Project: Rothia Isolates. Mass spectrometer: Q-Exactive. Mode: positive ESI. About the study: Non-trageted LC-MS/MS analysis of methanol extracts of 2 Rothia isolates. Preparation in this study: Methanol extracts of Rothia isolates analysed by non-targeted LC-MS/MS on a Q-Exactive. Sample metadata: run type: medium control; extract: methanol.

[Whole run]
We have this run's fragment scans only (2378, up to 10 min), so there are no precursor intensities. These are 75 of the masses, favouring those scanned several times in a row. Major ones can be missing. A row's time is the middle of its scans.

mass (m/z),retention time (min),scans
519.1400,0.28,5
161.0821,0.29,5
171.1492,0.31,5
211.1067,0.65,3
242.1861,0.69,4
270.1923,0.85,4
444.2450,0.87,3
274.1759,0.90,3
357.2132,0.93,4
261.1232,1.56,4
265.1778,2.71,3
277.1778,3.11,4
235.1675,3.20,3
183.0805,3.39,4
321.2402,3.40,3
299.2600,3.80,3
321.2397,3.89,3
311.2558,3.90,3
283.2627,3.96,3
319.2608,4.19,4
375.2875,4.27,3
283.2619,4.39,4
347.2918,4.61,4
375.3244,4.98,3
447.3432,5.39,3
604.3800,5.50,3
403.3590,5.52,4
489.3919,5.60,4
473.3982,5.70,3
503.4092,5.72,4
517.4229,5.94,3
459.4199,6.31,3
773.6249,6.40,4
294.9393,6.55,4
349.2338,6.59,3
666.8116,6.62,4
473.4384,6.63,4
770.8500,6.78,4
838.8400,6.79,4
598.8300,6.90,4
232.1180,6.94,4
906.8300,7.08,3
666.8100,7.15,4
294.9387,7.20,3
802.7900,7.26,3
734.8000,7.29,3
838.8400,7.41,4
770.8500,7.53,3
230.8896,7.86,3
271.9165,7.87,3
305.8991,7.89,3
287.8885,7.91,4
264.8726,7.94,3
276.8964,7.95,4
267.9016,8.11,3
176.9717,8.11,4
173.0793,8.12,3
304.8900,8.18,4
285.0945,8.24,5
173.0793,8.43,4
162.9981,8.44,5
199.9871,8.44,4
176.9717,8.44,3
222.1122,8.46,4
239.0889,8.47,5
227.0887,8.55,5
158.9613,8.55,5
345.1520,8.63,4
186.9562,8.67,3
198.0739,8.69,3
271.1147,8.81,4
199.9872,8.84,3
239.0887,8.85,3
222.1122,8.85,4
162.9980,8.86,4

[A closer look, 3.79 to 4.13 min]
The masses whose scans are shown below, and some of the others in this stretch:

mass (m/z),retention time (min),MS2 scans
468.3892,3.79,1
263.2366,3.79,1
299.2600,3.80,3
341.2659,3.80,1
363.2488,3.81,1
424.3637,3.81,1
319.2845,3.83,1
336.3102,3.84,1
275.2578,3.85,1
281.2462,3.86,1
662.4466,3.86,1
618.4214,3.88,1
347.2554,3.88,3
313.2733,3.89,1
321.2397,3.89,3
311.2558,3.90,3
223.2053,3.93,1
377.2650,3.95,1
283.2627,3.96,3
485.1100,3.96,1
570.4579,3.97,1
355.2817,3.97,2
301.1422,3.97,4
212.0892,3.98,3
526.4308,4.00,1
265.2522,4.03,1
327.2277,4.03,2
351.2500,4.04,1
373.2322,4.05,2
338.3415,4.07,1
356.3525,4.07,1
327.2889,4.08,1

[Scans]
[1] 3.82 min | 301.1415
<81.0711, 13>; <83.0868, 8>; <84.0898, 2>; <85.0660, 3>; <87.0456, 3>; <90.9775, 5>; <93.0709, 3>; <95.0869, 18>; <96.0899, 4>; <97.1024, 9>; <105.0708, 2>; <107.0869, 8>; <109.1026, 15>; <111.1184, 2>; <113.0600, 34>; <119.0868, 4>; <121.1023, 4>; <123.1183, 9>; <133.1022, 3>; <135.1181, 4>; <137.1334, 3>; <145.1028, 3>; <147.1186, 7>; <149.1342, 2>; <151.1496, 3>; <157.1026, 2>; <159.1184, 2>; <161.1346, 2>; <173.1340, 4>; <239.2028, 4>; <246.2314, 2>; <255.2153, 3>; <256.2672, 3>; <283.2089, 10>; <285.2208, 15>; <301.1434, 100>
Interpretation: Low-mass fragments fit 113.0600 C6H9O2+.

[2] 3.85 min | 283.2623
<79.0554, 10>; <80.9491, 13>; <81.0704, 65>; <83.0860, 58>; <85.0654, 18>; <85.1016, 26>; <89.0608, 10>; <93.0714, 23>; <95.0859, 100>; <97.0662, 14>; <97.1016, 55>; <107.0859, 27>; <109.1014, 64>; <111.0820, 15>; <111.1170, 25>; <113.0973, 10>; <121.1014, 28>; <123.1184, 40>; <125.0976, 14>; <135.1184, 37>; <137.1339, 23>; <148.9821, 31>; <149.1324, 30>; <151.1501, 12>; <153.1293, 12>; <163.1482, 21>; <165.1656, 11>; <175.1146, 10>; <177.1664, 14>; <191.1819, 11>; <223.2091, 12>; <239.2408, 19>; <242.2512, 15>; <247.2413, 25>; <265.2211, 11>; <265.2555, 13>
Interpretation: C18H35O2+; most likely C18H34O2 as [M+H]+. No structure assigned. Estimated probability 0.85.
Peaks: m/z 81.0704 C6H9+; m/z 83.0860 C6H11+; m/z 85.0654 C5H9O+ (C13H26O lost); m/z 85.1016 C6H13+ (C12H22O2 lost); m/z 95.0859 C7H11+ (C11H24O2 lost); m/z 97.1016 C7H13+ (C11H22O2 lost); m/z 107.0859 C8H11+; m/z 109.1014 C8H13+ (C10H22O2 lost); m/z 111.1170 C8H15+ (C10H20O2 lost); m/z 121.1014 C9H13+; m/z 149.1324 C11H17+; m/z 247.2413 C18H31+ (2 H2O lost)

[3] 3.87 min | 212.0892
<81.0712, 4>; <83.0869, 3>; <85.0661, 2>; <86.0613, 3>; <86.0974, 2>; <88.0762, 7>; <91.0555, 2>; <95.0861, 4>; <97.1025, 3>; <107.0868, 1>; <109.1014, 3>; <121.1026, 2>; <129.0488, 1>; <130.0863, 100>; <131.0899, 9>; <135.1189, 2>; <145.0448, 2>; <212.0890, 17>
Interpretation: C8H15NNaO4+; most likely C8H15NO4 as [M+Na]+. No structure assigned. Estimated probability 0.76.
Possible structures for C8H15NO4 [M+Na]+ (probability): CC(=O)OCCN(CCO)C(C)=O (in silico) (0.15); something else (0.85)
Peaks: m/z 88.0762 C4H10NO+ (C4H5NaO3 lost); m/z 95.0861 C7H11+ (CH4NNaO4 lost); m/z 130.0863 C6H12NO2+ (C2H3NaO2 lost); m/z 212.0890 C8H15NNaO4+ precursor

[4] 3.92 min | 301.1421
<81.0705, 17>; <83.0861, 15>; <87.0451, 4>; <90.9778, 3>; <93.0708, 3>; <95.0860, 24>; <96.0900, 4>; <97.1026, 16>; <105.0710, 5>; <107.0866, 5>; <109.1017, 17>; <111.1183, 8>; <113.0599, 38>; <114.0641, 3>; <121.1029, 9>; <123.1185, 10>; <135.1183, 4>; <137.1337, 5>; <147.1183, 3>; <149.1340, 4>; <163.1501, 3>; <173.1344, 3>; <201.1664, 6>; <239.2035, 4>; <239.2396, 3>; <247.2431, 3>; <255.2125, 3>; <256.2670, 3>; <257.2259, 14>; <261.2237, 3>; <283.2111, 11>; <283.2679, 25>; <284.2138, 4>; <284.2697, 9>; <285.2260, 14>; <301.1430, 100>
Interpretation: Low-mass fragments fit 113.0599 C6H9O2+, 109.1017 C8H13+, 95.0860 C7H11+, 81.0705 C6H9+.

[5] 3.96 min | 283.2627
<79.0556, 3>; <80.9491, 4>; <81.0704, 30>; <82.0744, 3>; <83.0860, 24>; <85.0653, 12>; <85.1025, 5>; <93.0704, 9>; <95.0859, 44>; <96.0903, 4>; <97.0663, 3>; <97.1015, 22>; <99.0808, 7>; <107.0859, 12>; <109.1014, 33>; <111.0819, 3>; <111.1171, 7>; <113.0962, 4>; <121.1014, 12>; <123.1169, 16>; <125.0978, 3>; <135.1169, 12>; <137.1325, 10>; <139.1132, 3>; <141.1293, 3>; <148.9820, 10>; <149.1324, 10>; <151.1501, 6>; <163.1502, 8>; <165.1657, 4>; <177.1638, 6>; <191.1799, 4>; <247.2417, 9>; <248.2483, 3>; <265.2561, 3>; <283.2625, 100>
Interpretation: Tentative: FA 18:1 (C18H34O2, [M+H]+).
Peaks: m/z 81.0704 C6H9+; m/z 83.0860 C6H11+; m/z 85.0653 C5H9O+ (C13H26O lost); m/z 93.0704 C7H9+; m/z 95.0859 C7H11+ (C11H24O2 lost); m/z 97.1015 C7H13+ (C11H22O2 lost); m/z 99.0808 C6H11O+ (C12H24O lost); m/z 107.0859 C8H11+; m/z 109.1014 C8H13+ (C10H22O2 lost); m/z 111.1171 C8H15+ (C10H20O2 lost); m/z 113.0962 C7H13O+ (C11H22O lost); m/z 121.1014 C9H13+; m/z 123.1169 C9H15+ (C9H20O2 lost); m/z 135.1169 C10H15+; m/z 137.1325 C10H17+ (C8H18O2 lost); m/z 149.1324 C11H17+; m/z 247.2417 C18H31+ (2 H2O lost); m/z 283.2625 C18H35O2+ precursor

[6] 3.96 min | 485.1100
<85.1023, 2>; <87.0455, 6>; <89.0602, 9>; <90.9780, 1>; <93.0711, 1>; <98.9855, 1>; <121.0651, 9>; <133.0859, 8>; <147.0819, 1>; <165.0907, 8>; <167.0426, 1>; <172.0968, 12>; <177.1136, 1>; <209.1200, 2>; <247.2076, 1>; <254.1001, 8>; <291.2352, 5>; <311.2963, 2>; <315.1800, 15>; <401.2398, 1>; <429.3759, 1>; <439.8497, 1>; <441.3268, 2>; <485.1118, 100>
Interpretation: Low-mass fragments fit 172.0968 C8H14NO3+, 133.0859 C6H13O3+, 121.0651 C8H9O+, 89.0602 C4H9O2+.

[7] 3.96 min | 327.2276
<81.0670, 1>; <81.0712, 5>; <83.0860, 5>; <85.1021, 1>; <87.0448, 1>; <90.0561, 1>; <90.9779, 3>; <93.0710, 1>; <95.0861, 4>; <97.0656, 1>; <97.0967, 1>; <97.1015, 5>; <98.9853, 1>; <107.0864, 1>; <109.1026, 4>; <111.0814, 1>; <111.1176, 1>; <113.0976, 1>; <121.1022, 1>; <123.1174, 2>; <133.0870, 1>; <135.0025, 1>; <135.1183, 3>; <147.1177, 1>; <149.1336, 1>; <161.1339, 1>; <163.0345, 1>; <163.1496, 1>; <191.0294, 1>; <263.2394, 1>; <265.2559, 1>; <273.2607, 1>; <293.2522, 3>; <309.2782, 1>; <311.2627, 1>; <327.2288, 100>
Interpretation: Elutes with scan 5, and the two masses fit one molecule, C18H34O2, as [M+H]+ there and [M+2Na-H]+ here. Going by this scan only: Ion formula probably C17H31N2O4+.

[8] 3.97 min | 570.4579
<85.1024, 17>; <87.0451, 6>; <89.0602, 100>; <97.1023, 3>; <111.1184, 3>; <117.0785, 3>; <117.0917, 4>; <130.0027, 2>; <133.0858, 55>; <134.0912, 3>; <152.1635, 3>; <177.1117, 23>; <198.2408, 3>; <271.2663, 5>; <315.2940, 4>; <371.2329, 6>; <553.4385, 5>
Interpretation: C29H64NO9+; most likely C29H60O9 as [M+NH4]+. No structure assigned. Estimated probability 0.93.
Possible structures for C29H60O9 [M+NH4]+ (probability): CCCCCCCCCCCC(C)OCCOCCOCCOCCOCCOCCOCCOCCO (0.26); CCCCCCCCCCCCCOCCOCCOCCOCCOCCOCCOCCOCCO (0.14); CCCCCCCCCCC(CC)OCCOCCOCCOCCOCCOCCOCCOCCO (in silico) (0.04); CCCCCCC(CCCCCC)OCCOCCOCCOCCOCCOCCOCCOCCO (in silico) (0.03); something else (0.53)
Peaks: m/z 87.0451 C4H7O2+; m/z 89.0602 C4H9O2+; m/z 133.0858 C6H13O3+; m/z 177.1117 C8H17O4+

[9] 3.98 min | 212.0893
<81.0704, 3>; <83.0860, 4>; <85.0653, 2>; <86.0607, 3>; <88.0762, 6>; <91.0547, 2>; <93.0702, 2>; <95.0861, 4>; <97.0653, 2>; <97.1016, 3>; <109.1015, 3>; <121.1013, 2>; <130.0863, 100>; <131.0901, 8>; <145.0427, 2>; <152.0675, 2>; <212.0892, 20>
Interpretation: C8H15NNaO4+; most likely C8H15NO4 as [M+Na]+. No structure assigned. Estimated probability 0.76.
Possible structures for C8H15NO4 [M+Na]+ (probability): CC(=O)OCCN(CCO)C(C)=O (in silico) (0.15); something else (0.85)
Peaks: m/z 88.0762 C4H10NO+ (C4H5NaO3 lost); m/z 95.0861 C7H11+ (CH4NNaO4 lost); m/z 130.0863 C6H12NO2+ (C2H3NaO2 lost); m/z 212.0892 C8H15NNaO4+ precursor

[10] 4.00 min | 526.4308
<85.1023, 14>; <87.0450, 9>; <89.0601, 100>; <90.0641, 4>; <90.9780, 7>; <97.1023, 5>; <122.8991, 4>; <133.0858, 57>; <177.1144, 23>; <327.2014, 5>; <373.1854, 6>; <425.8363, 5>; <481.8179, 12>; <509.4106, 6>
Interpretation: Ion formula probably C27H60NO8+. The call may need more than this one scan. Estimated probability 0.75.
Peaks: m/z 87.0450 C4H7O2+; m/z 327.2014 C14H31O8+ (C13H29N lost)

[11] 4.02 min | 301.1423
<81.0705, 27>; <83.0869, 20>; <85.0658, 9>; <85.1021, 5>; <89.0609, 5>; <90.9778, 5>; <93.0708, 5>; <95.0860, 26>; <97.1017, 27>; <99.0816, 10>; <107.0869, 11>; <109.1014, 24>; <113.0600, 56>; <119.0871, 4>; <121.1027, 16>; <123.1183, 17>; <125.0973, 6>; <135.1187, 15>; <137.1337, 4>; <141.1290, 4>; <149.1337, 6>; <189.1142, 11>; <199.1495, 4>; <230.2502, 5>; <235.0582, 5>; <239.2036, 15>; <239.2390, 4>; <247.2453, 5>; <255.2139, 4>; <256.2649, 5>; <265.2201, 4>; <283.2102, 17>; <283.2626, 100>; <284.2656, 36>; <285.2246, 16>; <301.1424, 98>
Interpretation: Low-mass fragments fit 113.0600 C6H9O2+, 109.1014 C8H13+, 97.1017 C7H13+, 95.0860 C7H11+, 81.0705 C6H9+.

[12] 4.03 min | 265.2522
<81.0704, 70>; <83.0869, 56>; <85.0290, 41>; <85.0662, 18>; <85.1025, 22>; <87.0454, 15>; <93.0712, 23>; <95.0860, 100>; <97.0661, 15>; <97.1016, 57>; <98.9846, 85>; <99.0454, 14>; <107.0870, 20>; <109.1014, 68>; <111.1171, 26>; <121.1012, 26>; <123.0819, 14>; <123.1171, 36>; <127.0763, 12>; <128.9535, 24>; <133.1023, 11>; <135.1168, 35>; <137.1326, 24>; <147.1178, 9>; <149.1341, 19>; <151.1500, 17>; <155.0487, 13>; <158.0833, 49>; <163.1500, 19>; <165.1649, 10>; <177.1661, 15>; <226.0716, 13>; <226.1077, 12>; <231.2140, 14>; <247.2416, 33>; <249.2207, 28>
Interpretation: Appears at about the same time as scan 5, and together they fit one molecule, C18H34O2, as [M+H]+ there and [M+H-H2O]+ here. Without that clue: Losses from the precursor: H2O to 247.2416. Low-mass fragments fit 137.1326 C10H17+, 135.1168 C10H15+, 123.1171 C9H15+, 121.1012 C9H13+, 111.1171 C8H15+, 109.1014 C8H13+, 97.1016 C7H13+, 95.0860 C7H11+, 81.0704 C6H9+.

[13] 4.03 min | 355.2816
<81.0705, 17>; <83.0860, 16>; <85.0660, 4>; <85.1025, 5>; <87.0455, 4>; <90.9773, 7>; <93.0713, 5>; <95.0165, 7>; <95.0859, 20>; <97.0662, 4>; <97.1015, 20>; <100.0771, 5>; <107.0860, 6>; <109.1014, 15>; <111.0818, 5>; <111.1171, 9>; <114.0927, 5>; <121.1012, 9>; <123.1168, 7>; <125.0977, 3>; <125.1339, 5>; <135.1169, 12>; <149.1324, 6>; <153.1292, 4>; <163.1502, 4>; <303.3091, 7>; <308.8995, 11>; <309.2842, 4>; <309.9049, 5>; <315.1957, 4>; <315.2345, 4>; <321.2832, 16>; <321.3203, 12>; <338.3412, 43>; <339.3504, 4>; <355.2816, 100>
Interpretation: Low-mass fragments fit 149.1324 C11H17+, 135.1169 C10H15+, 123.1168 C9H15+, 121.1012 C9H13+, 111.1171 C8H15+, 109.1014 C8H13+, 107.0860 C8H11+, 97.1015 C7H13+, 95.0859 C7H11+, 83.0860 C6H11+.

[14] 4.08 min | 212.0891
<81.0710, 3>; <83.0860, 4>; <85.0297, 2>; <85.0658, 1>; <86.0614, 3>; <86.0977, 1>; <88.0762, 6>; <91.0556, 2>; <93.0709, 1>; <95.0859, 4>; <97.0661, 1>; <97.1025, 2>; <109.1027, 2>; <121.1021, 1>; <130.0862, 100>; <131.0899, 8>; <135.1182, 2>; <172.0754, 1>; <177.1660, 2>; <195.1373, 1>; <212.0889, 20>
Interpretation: C8H15NNaO4+; most likely C8H15NO4 as [M+Na]+. No structure assigned. Estimated probability 0.76. Likely class: Carboxylic acids and derivatives.
Possible structures for C8H15NO4 [M+Na]+ (probability): CC(=O)OCCN(CCO)C(C)=O (in silico) (0.15); something else (0.85)
Peaks: m/z 88.0762 C4H10NO+ (C4H5NaO3 lost); m/z 130.0862 C6H12NO2+ (C2H3NaO2 lost); m/z 212.0889 C8H15NNaO4+ precursor

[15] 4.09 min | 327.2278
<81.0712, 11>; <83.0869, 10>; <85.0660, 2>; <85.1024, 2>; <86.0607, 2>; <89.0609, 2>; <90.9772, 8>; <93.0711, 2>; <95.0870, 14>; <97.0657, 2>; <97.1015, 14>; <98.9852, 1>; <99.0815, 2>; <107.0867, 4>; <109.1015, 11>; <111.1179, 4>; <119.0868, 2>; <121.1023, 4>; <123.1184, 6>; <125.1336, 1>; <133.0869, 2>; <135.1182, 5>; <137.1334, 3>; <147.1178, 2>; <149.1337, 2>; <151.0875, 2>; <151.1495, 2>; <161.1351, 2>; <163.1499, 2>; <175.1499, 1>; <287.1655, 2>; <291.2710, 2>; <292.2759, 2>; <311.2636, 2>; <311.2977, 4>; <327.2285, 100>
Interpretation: Appears at about the same time as scan 5, and together they fit one molecule, C18H34O2, as [M+H]+ there and [M+2Na-H]+ here. From this scan alone: Low-mass fragments fit 109.1015 C8H13+, 97.1015 C7H13+.

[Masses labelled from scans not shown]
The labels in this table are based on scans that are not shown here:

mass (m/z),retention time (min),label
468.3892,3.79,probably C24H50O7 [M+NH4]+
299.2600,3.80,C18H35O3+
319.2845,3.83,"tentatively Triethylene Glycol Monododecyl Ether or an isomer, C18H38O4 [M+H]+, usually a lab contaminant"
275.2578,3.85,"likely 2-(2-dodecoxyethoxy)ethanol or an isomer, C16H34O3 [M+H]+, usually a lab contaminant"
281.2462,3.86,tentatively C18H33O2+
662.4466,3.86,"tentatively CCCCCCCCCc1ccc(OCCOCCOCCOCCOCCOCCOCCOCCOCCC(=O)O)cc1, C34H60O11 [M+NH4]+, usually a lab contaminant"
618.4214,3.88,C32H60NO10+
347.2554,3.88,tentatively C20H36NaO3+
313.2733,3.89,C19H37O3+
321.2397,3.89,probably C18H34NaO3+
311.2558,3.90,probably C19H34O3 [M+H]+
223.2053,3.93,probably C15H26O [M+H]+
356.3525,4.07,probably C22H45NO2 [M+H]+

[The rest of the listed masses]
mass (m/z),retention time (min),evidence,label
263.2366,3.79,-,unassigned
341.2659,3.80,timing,"probably [M+Na]+ of the molecule that gives 319.2845 (tentatively Triethylene Glycol Monododecyl Ether or an isomer), usually a lab contaminant"
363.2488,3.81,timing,"probably [M+2Na-H]+ of the molecule that gives 319.2845 (tentatively Triethylene Glycol Monododecyl Ether or an isomer), usually a lab contaminant"
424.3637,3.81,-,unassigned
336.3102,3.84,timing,"probably [M+NH4]+ of the molecule that gives 319.2845 (tentatively Triethylene Glycol Monododecyl Ether or an isomer), usually a lab contaminant"
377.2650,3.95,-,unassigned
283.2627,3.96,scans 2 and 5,"tentatively FA 18:1 or an isomer, C18H34O2 [M+H]+"
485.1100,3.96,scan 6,unassigned
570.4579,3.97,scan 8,probably C29H60O9 [M+NH4]+
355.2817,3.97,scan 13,unassigned
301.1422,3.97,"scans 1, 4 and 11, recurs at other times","unassigned (perhaps background, or a peak's tail)"
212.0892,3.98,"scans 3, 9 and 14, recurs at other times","probably C8H15NO4 [M+Na]+ (perhaps background, or a peak's tail)"
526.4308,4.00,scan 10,tentatively C27H60NO8+
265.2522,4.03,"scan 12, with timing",probably [M+H-H2O]+ of the molecule that gives 283.2627 (tentatively FA 18:1 or an isomer)
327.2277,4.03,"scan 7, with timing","tentatively C17H31N2O4+, though it may just be [M+2Na-H]+ of the molecule that gives 283.2627 (tentatively FA 18:1 or an isomer)"
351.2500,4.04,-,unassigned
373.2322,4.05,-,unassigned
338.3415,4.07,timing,probably [M+H-H2O]+ of the molecule that gives 356.3525 (C22H45NO2)
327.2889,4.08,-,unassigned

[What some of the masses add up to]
- At 3.83 min, 4 masses probably come from one molecule, tentatively Triethylene Glycol Monododecyl Ether or an isomer (C18H38O4), usually a lab contaminant: 319.2845 [M+H]+, 341.2659 [M+Na]+, 336.3102 [M+NH4]+ and 363.2488 [M+2Na-H]+.
- At 3.96 min, 2 masses probably come from one molecule, tentatively FA 18:1 or an isomer (C18H34O2): 283.2627 [M+H]+ and 265.2522 [M+H-H2O]+.
- At 4.07 min, 2 masses probably come from one molecule, C22H45NO2: 356.3525 [M+H]+ and 338.3415 [M+H-H2O]+.